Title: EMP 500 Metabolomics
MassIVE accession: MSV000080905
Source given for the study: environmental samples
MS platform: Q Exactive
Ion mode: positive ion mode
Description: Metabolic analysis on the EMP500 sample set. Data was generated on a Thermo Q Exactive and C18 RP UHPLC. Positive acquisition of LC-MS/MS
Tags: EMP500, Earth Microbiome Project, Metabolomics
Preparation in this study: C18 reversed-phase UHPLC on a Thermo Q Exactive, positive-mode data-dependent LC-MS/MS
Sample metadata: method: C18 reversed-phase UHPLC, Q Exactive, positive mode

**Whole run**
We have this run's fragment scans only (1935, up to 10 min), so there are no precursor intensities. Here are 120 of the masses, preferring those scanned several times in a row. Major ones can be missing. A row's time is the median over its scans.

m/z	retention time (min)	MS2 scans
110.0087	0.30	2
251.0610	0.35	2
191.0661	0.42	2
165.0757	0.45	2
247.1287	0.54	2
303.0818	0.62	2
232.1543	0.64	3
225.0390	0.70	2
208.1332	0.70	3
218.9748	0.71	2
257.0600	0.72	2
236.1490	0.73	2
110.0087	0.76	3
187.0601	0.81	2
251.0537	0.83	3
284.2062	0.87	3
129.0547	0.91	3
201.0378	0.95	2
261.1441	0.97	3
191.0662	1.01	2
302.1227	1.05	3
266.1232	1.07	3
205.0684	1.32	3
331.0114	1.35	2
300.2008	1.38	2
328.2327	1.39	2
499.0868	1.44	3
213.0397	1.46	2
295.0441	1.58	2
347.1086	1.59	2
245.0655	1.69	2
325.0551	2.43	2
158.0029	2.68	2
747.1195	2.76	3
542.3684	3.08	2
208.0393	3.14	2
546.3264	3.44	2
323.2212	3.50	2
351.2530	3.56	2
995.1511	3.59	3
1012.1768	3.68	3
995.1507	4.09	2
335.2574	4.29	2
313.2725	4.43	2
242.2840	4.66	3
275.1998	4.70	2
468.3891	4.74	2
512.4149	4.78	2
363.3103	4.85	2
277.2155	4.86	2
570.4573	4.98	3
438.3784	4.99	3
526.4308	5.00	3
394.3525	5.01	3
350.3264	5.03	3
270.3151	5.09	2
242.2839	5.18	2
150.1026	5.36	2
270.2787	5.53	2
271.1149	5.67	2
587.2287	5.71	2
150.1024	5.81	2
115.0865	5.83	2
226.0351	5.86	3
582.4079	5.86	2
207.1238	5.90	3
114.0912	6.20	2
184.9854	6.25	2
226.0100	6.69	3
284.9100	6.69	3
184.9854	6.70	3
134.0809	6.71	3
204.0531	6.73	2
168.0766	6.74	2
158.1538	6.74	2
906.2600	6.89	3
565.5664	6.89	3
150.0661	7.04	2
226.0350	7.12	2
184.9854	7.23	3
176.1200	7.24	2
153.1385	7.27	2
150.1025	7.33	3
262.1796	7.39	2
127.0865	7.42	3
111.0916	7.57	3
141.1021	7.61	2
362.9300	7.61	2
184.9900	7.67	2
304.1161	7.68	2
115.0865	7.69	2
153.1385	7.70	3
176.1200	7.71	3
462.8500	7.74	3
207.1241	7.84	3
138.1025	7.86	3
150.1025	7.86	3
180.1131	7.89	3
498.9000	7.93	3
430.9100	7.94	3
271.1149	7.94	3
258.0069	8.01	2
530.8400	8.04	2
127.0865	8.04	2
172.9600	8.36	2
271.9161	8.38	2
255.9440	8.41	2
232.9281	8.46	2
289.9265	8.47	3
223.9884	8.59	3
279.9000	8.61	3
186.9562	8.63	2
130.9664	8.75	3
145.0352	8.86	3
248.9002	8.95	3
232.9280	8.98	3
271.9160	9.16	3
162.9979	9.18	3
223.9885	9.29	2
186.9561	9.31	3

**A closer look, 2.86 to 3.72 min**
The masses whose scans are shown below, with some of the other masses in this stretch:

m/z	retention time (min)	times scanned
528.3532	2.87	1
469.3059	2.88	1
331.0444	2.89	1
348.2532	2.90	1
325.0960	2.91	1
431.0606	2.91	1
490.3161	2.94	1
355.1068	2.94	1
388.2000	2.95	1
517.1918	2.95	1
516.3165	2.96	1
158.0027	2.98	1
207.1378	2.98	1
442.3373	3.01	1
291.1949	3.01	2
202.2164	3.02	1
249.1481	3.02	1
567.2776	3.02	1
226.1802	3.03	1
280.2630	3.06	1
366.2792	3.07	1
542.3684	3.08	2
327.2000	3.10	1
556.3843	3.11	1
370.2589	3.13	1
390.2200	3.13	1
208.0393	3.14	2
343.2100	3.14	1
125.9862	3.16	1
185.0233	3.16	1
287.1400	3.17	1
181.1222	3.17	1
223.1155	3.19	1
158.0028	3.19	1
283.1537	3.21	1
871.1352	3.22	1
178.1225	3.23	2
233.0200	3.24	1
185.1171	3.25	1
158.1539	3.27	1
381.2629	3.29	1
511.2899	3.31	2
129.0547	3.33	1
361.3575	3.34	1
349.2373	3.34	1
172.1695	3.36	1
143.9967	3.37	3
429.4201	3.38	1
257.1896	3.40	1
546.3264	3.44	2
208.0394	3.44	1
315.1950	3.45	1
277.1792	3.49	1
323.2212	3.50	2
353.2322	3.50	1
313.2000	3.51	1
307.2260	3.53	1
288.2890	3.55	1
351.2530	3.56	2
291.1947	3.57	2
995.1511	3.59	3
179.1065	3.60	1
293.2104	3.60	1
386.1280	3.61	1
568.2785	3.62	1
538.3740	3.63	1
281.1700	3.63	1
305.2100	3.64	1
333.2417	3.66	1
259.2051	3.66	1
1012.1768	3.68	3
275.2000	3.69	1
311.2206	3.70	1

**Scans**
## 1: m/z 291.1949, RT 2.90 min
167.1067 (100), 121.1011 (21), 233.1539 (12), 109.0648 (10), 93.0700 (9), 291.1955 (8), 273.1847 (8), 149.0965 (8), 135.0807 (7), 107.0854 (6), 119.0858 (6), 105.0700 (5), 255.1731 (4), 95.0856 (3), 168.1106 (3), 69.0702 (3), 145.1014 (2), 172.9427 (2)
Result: Composition C18H27O3+; not identified further.
Fragment ions: 291.1955: C18H27O3+ (precursor) | 273.1847: C18H25O2+ (loss of H2O) | 255.1731: C18H23O+ (loss of 2 H2O) | 233.1539: C15H21O2+ (loss of C3H6O) | 167.1067: C10H15O2+ | 149.0965: C10H13O+ | 135.0807: C9H11O+ | 121.1011: C9H13+ | 119.0858: C9H11+ | 109.0648: C7H9O+ | 107.0854: C8H11+ | 105.0700: C8H9+ | 93.0700: C7H9+

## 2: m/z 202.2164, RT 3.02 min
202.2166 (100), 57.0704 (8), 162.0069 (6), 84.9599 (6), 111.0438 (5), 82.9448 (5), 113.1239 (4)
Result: Best ion formula, uncertain: C12H28NO+.

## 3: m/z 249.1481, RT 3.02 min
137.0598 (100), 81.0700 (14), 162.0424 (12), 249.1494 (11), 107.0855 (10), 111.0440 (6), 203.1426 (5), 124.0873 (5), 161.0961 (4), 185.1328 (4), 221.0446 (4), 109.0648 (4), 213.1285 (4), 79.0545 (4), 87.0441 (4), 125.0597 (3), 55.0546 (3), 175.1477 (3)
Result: C15H21O3+; most likely C15H20O3 as [M+H]+. No structure assigned.
Fragment ions: 249.1494: C15H21O3+ (precursor) | 203.1426: C14H19O+ (loss of CH2O2) | 185.1328: C14H17+ (loss of CH2O2 + H2O) | 161.0961: C11H13O+ (loss of C4H8O2) | 137.0598: C8H9O2+ | 111.0440: C6H7O2+ | 107.0855: C8H11+ | 81.0700: C6H9+

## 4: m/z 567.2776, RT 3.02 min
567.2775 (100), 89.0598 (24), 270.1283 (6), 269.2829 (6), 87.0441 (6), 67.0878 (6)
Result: C27H44NaO11+; most likely C27H44O11 as [M+Na]+. No structure assigned. Another ion of the same compound would help confirm this.
Fragment ions: 567.2775: C27H44NaO11+ (precursor) | 269.2829: C18H37O+ | 89.0598: C4H9O2+ | 87.0441: C4H7O2+

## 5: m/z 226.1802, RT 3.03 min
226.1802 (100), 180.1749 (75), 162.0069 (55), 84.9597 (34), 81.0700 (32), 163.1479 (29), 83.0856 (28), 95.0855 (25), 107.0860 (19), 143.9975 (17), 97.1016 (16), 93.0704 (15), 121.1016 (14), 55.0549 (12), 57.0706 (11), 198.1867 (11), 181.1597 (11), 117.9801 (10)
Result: Best ion formula, uncertain: C13H24NO2+.
Fragment ions: 226.1802: C13H24NO2+ (precursor) | 181.1597: C12H21O+ (loss of CH3NO) | 180.1749: C12H22N+ (loss of CH2O2) | 163.1479: C12H19+ (loss of CH5NO2) | 121.1016: C9H13+ | 107.0860: C8H11+ | 97.1016: C7H13+ | 95.0855: C7H11+ | 93.0704: C7H9+ | 83.0856: C6H11+ | 81.0700: C6H9+ | 57.0706: C4H9+ | 55.0549: C4H7+

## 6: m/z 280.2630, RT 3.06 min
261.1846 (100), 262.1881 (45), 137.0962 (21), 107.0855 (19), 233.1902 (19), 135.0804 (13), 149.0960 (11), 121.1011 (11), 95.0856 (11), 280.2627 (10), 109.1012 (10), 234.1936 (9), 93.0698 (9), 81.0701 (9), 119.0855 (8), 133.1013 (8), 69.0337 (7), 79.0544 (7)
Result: Best ion formula, uncertain: C18H34NO+. Much of the strong signal is not assigned to this ion.

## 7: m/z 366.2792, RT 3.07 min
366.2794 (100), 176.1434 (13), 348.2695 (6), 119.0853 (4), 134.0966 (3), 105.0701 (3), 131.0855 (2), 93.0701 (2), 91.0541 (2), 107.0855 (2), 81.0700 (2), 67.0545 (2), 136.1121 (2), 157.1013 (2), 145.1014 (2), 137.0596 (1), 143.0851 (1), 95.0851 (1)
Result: Best ion formula, uncertain: C25H36NO+.
Fragment ions: 366.2794: C25H36NO+ (precursor) | 348.2695: C25H34N+ (loss of H2O) | 176.1434: C12H18N+ | 157.1013: C12H13+ | 145.1014: C11H13+ | 143.0851: C11H11+ | 136.1121: C9H14N+ | 134.0966: C9H12N+ | 131.0855: C10H11+ | 119.0853: C9H11+ | 107.0855: C8H11+ | 105.0701: C8H9+ | 95.0851: C7H11+ | 93.0701: C7H9+ | 91.0541: C7H7+ | 81.0700: C6H9+ | 67.0545: C5H7+

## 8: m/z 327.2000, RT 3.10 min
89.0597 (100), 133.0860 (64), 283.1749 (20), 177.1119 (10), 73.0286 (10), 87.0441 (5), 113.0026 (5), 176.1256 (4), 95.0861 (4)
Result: Likely heptaethylene glycol, OCCOCCOCCOCCOCCOCCOCCO (C14H30O8, [M+H]+). Class: Organooxygen compounds.
Fragment ions: 283.1749: C12H27O7+ (loss of C2H4O) | 177.1119: C8H17O4+ | 133.0860: C6H13O3+ | 95.0861: C7H11+ | 89.0597: C4H9O2+ | 87.0441: C4H7O2+ | 73.0286: C3H5O2+
Ranked candidates for C14H30O8 [M+H]+: heptaethylene glycol, OCCOCCOCCOCCOCCOCCOCCO, p=74% | none of these, p=26%

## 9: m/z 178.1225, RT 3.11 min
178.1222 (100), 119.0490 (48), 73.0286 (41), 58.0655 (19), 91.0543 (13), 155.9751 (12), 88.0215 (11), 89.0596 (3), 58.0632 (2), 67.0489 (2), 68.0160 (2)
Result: Composition C11H16NO+; not identified further.
Fragment ions: 178.1222: C11H16NO+ (precursor) | 119.0490: C8H7O+ (loss of C3H9N) | 91.0543: C7H7+ (loss of C4H9NO) | 58.0655: C3H8N+
Ranked candidates for C11H16NO [M]+: trimethyl(phenacyl)azanium, C[N+](C)(C)CC(=O)c1ccccc1, p=40% | (2-formylphenyl)methyl-trimethylazanium, C[N+](C)(C)Cc1ccccc1C=O, p=14% | (3-formylphenyl)methyl-trimethylazanium, C[N+](C)(C)Cc1cccc(C=O)c1, p=10% | (4-formylphenyl)methyl-trimethylazanium, C[N+](C)(C)Cc1ccc(C=O)cc1, p=3% | none of these, p=33%

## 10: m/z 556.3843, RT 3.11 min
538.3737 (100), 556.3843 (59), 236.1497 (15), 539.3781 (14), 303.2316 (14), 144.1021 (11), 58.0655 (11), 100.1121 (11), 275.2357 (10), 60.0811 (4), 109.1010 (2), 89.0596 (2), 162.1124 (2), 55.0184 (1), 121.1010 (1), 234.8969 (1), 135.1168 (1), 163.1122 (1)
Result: Best ion formula, uncertain: C30H54NO8+.
Fragment ions: 556.3843: C30H54NO8+ (precursor) | 538.3737: C30H52NO7+ (loss of H2O) | 303.2316: C20H31O2+ | 275.2357: C19H31O+ | 236.1497: C10H22NO5+ | 144.1021: C7H14NO2+ | 100.1121: C6H14N+ | 58.0655: C3H8N+

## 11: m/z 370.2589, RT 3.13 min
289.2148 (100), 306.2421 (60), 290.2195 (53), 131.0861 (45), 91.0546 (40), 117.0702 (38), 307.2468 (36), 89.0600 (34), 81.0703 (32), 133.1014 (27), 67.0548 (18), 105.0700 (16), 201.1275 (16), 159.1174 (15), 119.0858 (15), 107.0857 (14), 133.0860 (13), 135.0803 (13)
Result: Best ion formula, uncertain: C20H36NO5+.
Fragment ions: 306.2421: C19H32NO2+ (loss of CH2O2 + H2O) | 289.2148: C19H29O2+ | 201.1275: C14H17O+ | 159.1174: C12H15+ | 135.0803: C9H11O+ | 133.1014: C10H13+ | 131.0861: C10H11+ | 119.0858: C9H11+ | 117.0702: C9H9+ | 107.0857: C8H11+ | 105.0700: C8H9+ | 91.0546: C7H7+ | 81.0703: C6H9+ | 67.0548: C5H7+

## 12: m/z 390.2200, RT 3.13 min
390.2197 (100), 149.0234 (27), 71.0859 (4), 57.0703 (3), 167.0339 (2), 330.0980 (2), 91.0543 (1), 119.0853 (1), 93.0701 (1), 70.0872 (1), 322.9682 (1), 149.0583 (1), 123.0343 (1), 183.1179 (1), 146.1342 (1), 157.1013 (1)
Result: Fragments with one fitting formula: 119.0853 C9H11+, 91.0543 C7H7+, 71.0859 C5H11+, 57.0703 C4H9+. Formula: undetermined. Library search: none.

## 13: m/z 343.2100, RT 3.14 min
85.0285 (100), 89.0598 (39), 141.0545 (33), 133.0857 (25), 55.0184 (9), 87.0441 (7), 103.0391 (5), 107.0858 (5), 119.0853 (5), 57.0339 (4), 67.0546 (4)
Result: Best ion formula, uncertain: C18H31O6+. Another ion of the same compound would help confirm this.
Fragment ions: 141.0545: C7H9O3+ | 133.0857: C6H13O3+ | 119.0853: C9H11+ | 107.0858: C8H11+ | 103.0391: C4H7O3+ | 89.0598: C4H9O2+ | 87.0441: C4H7O2+ | 85.0285: C4H5O2+ | 55.0184: C3H3O+

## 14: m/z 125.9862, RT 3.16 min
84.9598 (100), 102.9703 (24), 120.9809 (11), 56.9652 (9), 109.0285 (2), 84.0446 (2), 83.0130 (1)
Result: Probably not a sample metabolite as such: calcium adduct ion, CaC3H4NO2+.

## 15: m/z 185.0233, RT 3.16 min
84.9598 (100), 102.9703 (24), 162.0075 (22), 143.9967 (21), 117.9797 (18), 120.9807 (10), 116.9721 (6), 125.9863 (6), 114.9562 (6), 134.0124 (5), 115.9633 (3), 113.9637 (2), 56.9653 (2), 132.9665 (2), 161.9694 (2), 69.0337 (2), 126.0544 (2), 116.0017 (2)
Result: Probably not a sample metabolite as such: calcium adduct ion, CaC5H9N2O3+.

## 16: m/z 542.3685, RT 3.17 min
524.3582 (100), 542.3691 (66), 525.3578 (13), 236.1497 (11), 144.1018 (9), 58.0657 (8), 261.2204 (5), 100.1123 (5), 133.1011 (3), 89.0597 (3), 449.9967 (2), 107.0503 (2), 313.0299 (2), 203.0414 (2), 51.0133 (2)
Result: Best ion formula, uncertain: C29H52NO8+.
Fragment ions: 542.3691: C29H52NO8+ (precursor) | 524.3582: C29H50NO7+ (loss of H2O) | 261.2204: C18H29O+ | 236.1497: C10H22NO5+ | 144.1018: C7H14NO2+ | 100.1123: C6H14N+ | 58.0657: C3H8N+

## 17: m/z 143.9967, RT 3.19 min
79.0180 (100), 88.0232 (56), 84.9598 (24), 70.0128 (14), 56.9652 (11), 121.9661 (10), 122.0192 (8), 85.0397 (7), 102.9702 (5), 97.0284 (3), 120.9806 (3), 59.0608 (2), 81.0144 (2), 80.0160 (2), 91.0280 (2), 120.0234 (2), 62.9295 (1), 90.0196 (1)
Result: Fragments with one fitting formula: 79.0180 C5H3O+. Formula: undetermined. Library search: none.

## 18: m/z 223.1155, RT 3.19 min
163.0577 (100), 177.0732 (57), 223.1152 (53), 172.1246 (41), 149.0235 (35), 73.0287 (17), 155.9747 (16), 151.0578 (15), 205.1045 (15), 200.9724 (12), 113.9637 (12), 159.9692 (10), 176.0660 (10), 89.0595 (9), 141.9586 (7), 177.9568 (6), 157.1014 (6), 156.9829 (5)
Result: C13H19OS+; most likely C13H18OS as [M+H]+. No structure assigned. This scan alone may not settle the call.
Fragment ions: 223.1152: C13H19OS+ (precursor) | 205.1045: C13H17S+ (loss of H2O) | 177.0732: C11H13S+ (loss of C2H6O) | 176.0660: C11H12S+• | 172.1246: C13H16+• | 163.0577: C10H11S+ (loss of C3H8O) | 157.1014: C12H13+ | 151.0578: C9H11S+ (loss of C4H8O)

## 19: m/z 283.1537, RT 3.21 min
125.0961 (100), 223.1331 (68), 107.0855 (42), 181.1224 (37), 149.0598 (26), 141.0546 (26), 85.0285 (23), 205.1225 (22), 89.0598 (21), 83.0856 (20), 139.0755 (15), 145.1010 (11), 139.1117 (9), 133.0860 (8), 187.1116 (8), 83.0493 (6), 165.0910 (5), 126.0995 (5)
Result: C15H23O5+; most likely C15H22O5 as [M+H]+. No structure assigned.
Fragment ions: 223.1331: C13H19O3+ (loss of C2H4O2) | 205.1225: C13H17O2+ (loss of C2H6O3) | 187.1116: C13H15O+ | 181.1224: C11H17O2+ | 165.0910: C10H13O2+ | 149.0598: C9H9O2+ | 145.1010: C11H13+ | 141.0546: C7H9O3+ | 139.1117: C9H15O+ | 139.0755: C8H11O2+ | 133.0860: C6H13O3+ | 125.0961: C8H13O+ | 107.0855: C8H11+ | 89.0598: C4H9O2+ | 85.0285: C4H5O2+ | 83.0856: C6H11+ | 83.0493: C5H7O+

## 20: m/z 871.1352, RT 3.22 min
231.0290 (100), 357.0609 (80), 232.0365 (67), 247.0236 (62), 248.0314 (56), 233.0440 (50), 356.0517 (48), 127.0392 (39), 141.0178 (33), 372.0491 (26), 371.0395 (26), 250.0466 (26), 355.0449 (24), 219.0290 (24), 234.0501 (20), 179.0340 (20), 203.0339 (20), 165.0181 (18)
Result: [M+H]+ of C42H30O21; a weak lead is Oc1cc(O)cc(Oc2c(O)cc(O)cc2Oc2c(O)cc(Oc3c(O)cc(O)cc3Oc3c(O)cc(Oc4c(O)cc(O)c(-c5c(O)cc(O)cc5O)c4O)cc3O)cc2O)c1 or something close to it.
Fragment ions: 372.0491: C18H12O9+• | 371.0395: C18H11O9+ | 357.0609: C18H13O8+ | 356.0517: C18H12O8+• | 355.0449: C18H11O8+ | 250.0466: C12H10O6+• | 248.0314: C12H8O6+• | 247.0236: C12H7O6+ | 233.0440: C12H9O5+ | 232.0365: C12H8O5+• | 231.0290: C12H7O5+ | 219.0290: C11H7O5+ | 203.0339: C11H7O4+ | 179.0340: C9H7O4+ | 165.0181: C8H5O4+ | 141.0178: C6H5O4+ | 127.0392: C6H7O3+

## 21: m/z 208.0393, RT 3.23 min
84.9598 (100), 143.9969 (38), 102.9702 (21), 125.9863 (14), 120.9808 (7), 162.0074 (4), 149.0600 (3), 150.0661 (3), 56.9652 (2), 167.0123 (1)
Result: Probably not a sample metabolite as such: calcium adduct ion, CaC7H10N3O2+.

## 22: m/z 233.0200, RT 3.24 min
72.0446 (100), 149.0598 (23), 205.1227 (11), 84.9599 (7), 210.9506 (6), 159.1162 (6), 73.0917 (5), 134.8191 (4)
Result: Formula: undetermined. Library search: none.

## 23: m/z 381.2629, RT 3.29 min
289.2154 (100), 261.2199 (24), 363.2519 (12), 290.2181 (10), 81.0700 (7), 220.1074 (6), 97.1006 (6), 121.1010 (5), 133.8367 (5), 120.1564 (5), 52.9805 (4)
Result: Best ion formula, uncertain: C22H37O5+.
Fragment ions: 363.2519: C22H35O4+ (loss of H2O) | 289.2154: C19H29O2+ (loss of C3H8O3) | 261.2199: C18H29O+ | 121.1010: C9H13+ | 97.1006: C7H13+ | 81.0700: C6H9+

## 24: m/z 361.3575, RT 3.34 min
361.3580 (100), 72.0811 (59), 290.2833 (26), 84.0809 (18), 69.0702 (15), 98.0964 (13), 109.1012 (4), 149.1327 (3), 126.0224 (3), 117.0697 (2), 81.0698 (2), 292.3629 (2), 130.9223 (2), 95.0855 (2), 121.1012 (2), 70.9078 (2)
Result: Composition C24H45N2+; not identified further.
Fragment ions: 361.3580: C24H45N2+ (precursor) | 290.2833: C20H36N+ (loss of C4H9N) | 149.1327: C11H17+ | 117.0697: C9H9+ | 109.1012: C8H13+ | 98.0964: C6H12N+ | 84.0809: C5H10N+ | 72.0811: C4H10N+ | 69.0702: C5H9+

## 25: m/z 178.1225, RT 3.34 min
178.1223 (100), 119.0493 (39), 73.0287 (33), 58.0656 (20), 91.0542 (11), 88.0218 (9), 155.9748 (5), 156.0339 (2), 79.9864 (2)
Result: Composition C11H16NO+; not identified further.
Fragment ions: 178.1223: C11H16NO+ (precursor) | 119.0493: C8H7O+ (loss of C3H9N) | 91.0542: C7H7+ (loss of C4H9NO) | 58.0656: C3H8N+
Ranked candidates for C11H16NO [M]+: trimethyl(phenacyl)azanium, C[N+](C)(C)CC(=O)c1ccccc1, p=23% | (2-formylphenyl)methyl-trimethylazanium, C[N+](C)(C)Cc1ccccc1C=O, p=14% | (3-formylphenyl)methyl-trimethylazanium, C[N+](C)(C)Cc1cccc(C=O)c1, p=10% | (4-formylphenyl)methyl-trimethylazanium, C[N+](C)(C)Cc1ccc(C=O)cc1, p=3% | none of these, p=50%

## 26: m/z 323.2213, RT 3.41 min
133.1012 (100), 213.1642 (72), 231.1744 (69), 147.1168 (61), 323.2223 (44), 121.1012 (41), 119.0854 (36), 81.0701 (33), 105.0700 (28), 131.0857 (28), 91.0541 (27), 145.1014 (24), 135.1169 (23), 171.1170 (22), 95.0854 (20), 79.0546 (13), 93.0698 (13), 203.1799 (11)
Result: Composition C19H31O4+; not identified further.
Fragment ions: 323.2223: C19H31O4+ (precursor) | 231.1744: C16H23O+ (loss of C3H8O3) | 213.1642: C16H21+ | 203.1799: C15H23+ | 171.1170: C13H15+ | 147.1168: C11H15+ | 145.1014: C11H13+ | 135.1169: C10H15+ | 133.1012: C10H13+ | 131.0857: C10H11+ | 121.1012: C9H13+ | 119.0854: C9H11+ | 105.0700: C8H9+ | 95.0854: C7H11+ | 93.0698: C7H9+ | 91.0541: C7H7+ | 81.0701: C6H9+ | 79.0546: C6H7+

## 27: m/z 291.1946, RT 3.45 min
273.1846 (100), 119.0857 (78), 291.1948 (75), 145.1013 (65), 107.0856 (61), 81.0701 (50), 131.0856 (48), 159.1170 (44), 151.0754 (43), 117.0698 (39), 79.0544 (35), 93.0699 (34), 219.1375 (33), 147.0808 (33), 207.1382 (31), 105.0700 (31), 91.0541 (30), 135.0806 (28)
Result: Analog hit: FA 18:2;O3 | [M+H-2H2O]+ | delta -2.0157 | -H2. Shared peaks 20, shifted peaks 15. Ion formula C18H27O3+. The link is tentative.
Fragment ions: 291.1948: C18H27O3+ (precursor) | 273.1846: C18H25O2+ (loss of H2O) | 159.1170: C12H15+ | 147.0808: C10H11O+ | 145.1013: C11H13+ | 135.0806: C9H11O+ | 131.0856: C10H11+ | 119.0857: C9H11+ | 117.0698: C9H9+ | 107.0856: C8H11+ | 105.0700: C8H9+ | 93.0699: C7H9+ | 91.0541: C7H7+ | 81.0701: C6H9+ | 79.0544: C6H7+

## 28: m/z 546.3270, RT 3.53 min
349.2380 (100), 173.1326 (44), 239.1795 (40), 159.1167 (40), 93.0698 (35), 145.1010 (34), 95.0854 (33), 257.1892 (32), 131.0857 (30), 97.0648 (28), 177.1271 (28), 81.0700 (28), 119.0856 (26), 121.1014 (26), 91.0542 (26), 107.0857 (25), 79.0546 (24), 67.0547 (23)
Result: C27H48NO10+; most likely C27H44O10 as [M+NH4]+. No structure assigned.
Fragment ions: 349.2380: C21H33O4+ | 257.1892: C18H25O+ | 239.1795: C18H23+ | 177.1271: C12H17O+ | 173.1326: C13H17+ | 159.1167: C12H15+ | 145.1010: C11H13+ | 131.0857: C10H11+ | 121.1014: C9H13+ | 119.0856: C9H11+ | 107.0857: C8H11+ | 97.0648: C6H9O+ | 95.0854: C7H11+ | 93.0698: C7H9+ | 91.0542: C7H7+ | 81.0700: C6H9+ | 79.0546: C6H7+ | 67.0547: C5H7+

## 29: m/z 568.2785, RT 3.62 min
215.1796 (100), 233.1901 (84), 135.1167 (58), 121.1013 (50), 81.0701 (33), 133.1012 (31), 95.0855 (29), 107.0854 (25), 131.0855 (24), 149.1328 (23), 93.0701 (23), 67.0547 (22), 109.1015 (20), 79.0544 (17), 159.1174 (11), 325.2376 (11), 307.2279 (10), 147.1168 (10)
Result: Tentatively the lipid SQMG 16:3 (C25H42O11S, [M+NH4]+).
Fragment ions: 325.2376: C19H33O4+ | 307.2279: C19H31O3+ | 233.1901: C16H25O+ | 215.1796: C16H23+ | 159.1174: C12H15+ | 149.1328: C11H17+ | 147.1168: C11H15+ | 135.1167: C10H15+ | 133.1012: C10H13+ | 131.0855: C10H11+ | 121.1013: C9H13+ | 109.1015: C8H13+ | 107.0854: C8H11+ | 95.0855: C7H11+ | 93.0701: C7H9+ | 81.0701: C6H9+ | 79.0544: C6H7+ | 67.0547: C5H7+

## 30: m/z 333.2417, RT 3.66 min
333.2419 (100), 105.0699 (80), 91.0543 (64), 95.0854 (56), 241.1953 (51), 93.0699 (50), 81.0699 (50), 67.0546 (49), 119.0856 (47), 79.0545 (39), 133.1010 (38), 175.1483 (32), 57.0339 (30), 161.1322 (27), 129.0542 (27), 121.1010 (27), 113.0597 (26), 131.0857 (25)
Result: Composition C21H33O3+; not identified further.
Fragment ions: 333.2419: C21H33O3+ (precursor) | 241.1953: C18H25+ (loss of C3H8O3) | 175.1483: C13H19+ | 161.1322: C12H17+ | 133.1010: C10H13+ | 131.0857: C10H11+ | 129.0542: C6H9O3+ | 121.1010: C9H13+ | 119.0856: C9H11+ | 113.0597: C6H9O2+ | 105.0699: C8H9+ | 95.0854: C7H11+ | 93.0699: C7H9+ | 91.0543: C7H7+ | 81.0699: C6H9+ | 79.0545: C6H7+ | 67.0546: C5H7+ | 57.0339: C3H5O+

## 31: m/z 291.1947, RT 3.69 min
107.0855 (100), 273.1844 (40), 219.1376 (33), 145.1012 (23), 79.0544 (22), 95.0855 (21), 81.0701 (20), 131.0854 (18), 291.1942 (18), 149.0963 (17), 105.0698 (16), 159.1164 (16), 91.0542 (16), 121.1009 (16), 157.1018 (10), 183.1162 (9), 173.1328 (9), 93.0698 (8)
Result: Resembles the [M+H-H2O]+ spectrum of FA 18:4+1O (CCC=CCC1C(=O)C=CC1CCCCCCCC(=O)O, m/z 275.2006); the precursor differs by +O. 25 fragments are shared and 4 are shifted. That gives C18H27O3+. The link is tentative.
Fragment ions: 291.1942: C18H27O3+ (precursor) | 273.1844: C18H25O2+ (loss of H2O) | 219.1376: C14H19O2+ (loss of C4H8O) | 173.1328: C13H17+ | 159.1164: C12H15+ | 157.1018: C12H13+ | 149.0963: C10H13O+ | 145.1012: C11H13+ | 131.0854: C10H11+ | 121.1009: C9H13+ | 107.0855: C8H11+ | 105.0698: C8H9+ | 95.0855: C7H11+ | 93.0698: C7H9+ | 91.0542: C7H7+ | 81.0701: C6H9+ | 79.0544: C6H7+

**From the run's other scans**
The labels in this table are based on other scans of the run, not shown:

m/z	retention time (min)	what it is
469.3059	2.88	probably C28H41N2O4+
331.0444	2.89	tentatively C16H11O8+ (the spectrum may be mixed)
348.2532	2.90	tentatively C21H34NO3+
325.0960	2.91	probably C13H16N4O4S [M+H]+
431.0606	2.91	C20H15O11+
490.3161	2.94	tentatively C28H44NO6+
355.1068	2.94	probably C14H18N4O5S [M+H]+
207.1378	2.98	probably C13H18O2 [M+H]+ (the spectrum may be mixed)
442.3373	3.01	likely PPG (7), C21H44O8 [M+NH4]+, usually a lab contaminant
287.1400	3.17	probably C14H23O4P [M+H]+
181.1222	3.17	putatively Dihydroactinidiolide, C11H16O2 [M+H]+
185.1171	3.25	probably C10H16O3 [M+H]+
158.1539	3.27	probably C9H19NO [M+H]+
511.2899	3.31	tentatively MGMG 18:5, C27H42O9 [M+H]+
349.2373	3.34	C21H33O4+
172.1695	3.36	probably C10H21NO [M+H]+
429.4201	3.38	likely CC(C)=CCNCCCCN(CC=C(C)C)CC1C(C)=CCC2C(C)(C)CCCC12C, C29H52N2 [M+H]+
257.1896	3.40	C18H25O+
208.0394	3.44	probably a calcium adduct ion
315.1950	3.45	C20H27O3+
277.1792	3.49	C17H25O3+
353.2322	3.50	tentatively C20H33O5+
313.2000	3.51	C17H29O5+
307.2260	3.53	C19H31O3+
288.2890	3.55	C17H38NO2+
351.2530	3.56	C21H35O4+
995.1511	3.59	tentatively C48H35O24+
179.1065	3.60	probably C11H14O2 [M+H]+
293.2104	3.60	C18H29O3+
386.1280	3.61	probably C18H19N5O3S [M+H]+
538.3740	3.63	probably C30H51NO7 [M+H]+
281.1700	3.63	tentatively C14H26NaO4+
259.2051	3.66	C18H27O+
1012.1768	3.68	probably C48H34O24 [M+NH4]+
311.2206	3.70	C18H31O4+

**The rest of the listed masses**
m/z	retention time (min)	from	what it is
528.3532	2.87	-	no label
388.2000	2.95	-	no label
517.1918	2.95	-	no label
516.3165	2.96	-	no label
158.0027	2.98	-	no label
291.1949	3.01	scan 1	C18H27O3+
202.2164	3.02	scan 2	tentatively C12H28NO+
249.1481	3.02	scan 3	probably C15H20O3 [M+H]+
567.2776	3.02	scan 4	probably C27H44O11 [M+Na]+
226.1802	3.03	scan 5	tentatively C13H24NO2+
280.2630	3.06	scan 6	tentatively C18H34NO+ (the spectrum may be mixed)
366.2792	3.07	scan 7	tentatively C25H36NO+
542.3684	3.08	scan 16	tentatively C29H52NO8+
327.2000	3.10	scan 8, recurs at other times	likely heptaethylene glycol, C14H30O8 [M+H]+, usually a lab contaminant (perhaps background, or a peak's tail)
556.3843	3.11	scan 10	tentatively C30H54NO8+
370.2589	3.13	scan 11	tentatively C20H36NO5+
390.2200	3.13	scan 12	no label
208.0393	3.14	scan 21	probably a calcium adduct ion
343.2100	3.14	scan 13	tentatively C18H31O6+
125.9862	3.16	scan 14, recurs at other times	probably a calcium adduct ion (perhaps background, or a peak's tail)
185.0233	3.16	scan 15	probably a calcium adduct ion
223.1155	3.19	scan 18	probably C13H18OS [M+H]+
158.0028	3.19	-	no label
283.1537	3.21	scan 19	probably C15H22O5 [M+H]+
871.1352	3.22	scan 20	tentatively Oc1cc(O)cc(Oc2c(O)cc(O)cc2Oc2c(O)cc(Oc3c(O)cc(O)cc3Oc3c(O)cc(Oc4c(O)cc(O)c(-c5c(O)cc(O)cc5O)c4O)cc3O)cc2O)c1 or an isomer, C42H30O21 [M+H]+
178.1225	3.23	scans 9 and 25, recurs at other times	C11H16NO+ (perhaps background, or a peak's tail)
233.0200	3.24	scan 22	no label
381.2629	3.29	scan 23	tentatively C22H37O5+
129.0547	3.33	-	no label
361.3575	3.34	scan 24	C24H45N2+
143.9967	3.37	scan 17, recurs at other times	no label (perhaps background, or a peak's tail)
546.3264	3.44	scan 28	probably C27H44O10 [M+NH4]+
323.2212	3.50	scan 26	C19H31O4+
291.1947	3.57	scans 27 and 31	C18H27O3+
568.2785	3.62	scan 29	tentatively SQMG 16:3, C25H42O11S [M+NH4]+
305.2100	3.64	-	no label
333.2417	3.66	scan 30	C21H33O3+
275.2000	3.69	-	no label